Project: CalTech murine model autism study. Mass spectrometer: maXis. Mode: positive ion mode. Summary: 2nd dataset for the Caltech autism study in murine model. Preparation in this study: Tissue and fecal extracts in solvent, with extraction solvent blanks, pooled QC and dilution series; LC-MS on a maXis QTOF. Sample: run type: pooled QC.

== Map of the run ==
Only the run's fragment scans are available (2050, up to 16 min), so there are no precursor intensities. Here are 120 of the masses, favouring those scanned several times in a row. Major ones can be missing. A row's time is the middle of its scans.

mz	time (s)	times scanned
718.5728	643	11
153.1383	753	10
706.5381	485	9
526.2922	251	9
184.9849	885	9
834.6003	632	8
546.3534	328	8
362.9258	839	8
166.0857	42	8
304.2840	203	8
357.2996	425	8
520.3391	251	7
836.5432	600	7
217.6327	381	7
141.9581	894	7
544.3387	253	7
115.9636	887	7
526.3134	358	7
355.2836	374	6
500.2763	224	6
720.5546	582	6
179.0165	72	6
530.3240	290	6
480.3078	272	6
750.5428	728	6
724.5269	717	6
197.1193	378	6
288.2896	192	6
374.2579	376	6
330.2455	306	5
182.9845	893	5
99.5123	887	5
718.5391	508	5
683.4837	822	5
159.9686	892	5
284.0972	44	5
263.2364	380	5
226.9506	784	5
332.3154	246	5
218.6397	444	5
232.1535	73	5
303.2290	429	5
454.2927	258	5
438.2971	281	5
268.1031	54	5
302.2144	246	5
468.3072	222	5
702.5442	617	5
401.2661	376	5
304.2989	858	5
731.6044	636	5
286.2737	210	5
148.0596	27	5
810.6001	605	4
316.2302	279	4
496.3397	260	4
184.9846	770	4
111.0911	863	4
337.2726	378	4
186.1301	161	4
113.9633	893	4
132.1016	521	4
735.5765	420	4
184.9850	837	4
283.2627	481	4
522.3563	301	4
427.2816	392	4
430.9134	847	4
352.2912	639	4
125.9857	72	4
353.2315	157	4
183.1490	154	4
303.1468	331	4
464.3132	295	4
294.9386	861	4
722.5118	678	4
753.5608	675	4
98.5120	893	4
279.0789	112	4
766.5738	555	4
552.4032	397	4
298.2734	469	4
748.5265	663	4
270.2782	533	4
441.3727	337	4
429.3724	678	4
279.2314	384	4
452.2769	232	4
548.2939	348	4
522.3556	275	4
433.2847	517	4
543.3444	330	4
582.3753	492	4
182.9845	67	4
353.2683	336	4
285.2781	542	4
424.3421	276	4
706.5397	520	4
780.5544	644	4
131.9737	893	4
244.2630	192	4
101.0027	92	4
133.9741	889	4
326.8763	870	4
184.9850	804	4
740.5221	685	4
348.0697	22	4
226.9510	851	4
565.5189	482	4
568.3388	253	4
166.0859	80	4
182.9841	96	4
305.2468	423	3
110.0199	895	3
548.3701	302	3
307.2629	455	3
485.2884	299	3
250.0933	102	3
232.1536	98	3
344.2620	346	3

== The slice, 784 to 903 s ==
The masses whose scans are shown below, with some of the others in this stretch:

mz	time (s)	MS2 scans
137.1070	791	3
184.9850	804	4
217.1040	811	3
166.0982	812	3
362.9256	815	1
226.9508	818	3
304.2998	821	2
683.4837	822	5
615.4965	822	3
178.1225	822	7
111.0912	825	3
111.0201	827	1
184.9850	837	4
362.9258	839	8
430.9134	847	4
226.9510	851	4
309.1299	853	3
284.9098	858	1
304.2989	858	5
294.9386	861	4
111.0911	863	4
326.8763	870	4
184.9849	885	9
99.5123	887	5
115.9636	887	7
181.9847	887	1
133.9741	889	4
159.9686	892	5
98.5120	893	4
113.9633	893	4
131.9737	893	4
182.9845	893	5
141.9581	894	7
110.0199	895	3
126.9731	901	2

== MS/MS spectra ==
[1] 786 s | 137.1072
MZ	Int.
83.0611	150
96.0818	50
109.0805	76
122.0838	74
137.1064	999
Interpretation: The ion is C8H13N2+. Estimated probability 1.00.
Peak assignments:
m/z 137.1064 precursor
m/z 122.0838 C7H10N2+•
m/z 83.0611 C4H7N2+ loss of C4H6

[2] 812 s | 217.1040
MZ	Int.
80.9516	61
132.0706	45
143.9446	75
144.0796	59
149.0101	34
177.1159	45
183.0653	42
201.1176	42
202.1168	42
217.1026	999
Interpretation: Reads as inorganic or metal-containing ion. A better scan would help confirm this. Estimated probability 0.78.

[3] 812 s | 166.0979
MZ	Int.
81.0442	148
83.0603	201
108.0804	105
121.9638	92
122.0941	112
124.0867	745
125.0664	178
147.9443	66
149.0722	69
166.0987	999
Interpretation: Precursor loses C2H2O to 124.0867. Fragments with one fitting formula: 124.0867 C6H10N3+, 108.0804 C7H10N+, 83.0603 C4H7N2+, 81.0442 C4H5N2+.

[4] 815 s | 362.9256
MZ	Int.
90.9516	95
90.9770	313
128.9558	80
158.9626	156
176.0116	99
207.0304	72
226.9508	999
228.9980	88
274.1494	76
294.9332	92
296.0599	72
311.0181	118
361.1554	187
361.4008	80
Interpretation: Reads as salt cluster ion. Estimated probability 0.80.

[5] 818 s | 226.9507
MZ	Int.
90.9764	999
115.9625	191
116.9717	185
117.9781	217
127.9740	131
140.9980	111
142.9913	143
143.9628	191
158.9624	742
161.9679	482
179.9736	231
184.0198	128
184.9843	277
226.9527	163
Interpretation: Reads as salt cluster ion. Estimated probability 0.80.

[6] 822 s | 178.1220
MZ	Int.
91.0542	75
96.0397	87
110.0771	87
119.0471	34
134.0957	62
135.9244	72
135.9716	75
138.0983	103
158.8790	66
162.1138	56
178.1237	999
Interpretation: Ion formula probably C11H16NO+.

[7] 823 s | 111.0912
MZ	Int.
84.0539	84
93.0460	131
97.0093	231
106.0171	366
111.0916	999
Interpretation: The ion is C6H11N2+. A better scan would help confirm this.

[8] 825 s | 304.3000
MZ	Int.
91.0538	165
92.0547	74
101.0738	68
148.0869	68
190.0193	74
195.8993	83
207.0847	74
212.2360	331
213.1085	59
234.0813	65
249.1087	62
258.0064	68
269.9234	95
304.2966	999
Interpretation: Fragments with one fitting formula: 91.0538 C7H7+. Often a marker: 91.0538 (benzyl or tropylium); isomers are possible. Formula candidates: C21H38N+ 0.13.

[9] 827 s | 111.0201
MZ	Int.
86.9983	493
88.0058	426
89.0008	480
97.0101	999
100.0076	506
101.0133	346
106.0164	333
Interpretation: Ion formula probably C2H8O3P+. A better scan would help confirm this.

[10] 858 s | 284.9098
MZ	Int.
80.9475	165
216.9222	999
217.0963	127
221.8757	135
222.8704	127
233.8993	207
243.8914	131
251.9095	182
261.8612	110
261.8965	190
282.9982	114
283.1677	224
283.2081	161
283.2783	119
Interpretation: Reads as inorganic or metal-containing ion. Estimated probability 0.65.

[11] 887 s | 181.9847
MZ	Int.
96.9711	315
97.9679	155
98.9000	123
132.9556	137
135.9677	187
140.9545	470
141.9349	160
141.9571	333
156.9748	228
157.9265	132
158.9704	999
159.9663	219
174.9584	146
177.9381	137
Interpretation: Reads as inorganic or metal-containing ion. Estimated probability 0.65.

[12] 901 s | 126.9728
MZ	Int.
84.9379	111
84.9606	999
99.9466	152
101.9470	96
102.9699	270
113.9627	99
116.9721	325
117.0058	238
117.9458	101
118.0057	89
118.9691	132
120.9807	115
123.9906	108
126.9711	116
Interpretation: Reads as inorganic or metal-containing ion. Estimated probability 0.65.

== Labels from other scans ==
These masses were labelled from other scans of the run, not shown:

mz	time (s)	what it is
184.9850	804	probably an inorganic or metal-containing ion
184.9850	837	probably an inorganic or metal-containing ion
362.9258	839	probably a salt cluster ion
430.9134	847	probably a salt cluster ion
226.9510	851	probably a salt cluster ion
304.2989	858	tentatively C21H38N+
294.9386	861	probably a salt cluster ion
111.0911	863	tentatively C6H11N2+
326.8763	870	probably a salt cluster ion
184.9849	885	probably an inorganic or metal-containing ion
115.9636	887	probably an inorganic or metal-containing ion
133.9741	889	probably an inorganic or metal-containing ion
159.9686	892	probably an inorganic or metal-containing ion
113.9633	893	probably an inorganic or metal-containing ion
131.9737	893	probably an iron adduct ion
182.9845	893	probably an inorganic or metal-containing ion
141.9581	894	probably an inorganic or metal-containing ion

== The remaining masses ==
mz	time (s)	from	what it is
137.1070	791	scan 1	C8H13N2+
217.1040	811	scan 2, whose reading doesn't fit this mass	unlabelled
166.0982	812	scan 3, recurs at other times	unlabelled (perhaps background, or a peak's tail)
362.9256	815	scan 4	probably a salt cluster ion
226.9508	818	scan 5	probably a salt cluster ion
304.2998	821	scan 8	unlabelled
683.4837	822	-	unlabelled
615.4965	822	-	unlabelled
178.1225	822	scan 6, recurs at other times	tentatively C11H16NO+ (perhaps background, or a peak's tail)
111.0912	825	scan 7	probably C6H11N2+
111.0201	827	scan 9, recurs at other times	tentatively C2H8O3P+ (perhaps background, or a peak's tail)
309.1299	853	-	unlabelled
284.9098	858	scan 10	probably an inorganic or metal-containing ion
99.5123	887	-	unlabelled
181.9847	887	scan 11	probably an inorganic or metal-containing ion
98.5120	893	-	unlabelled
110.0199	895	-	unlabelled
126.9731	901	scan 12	probably an inorganic or metal-containing ion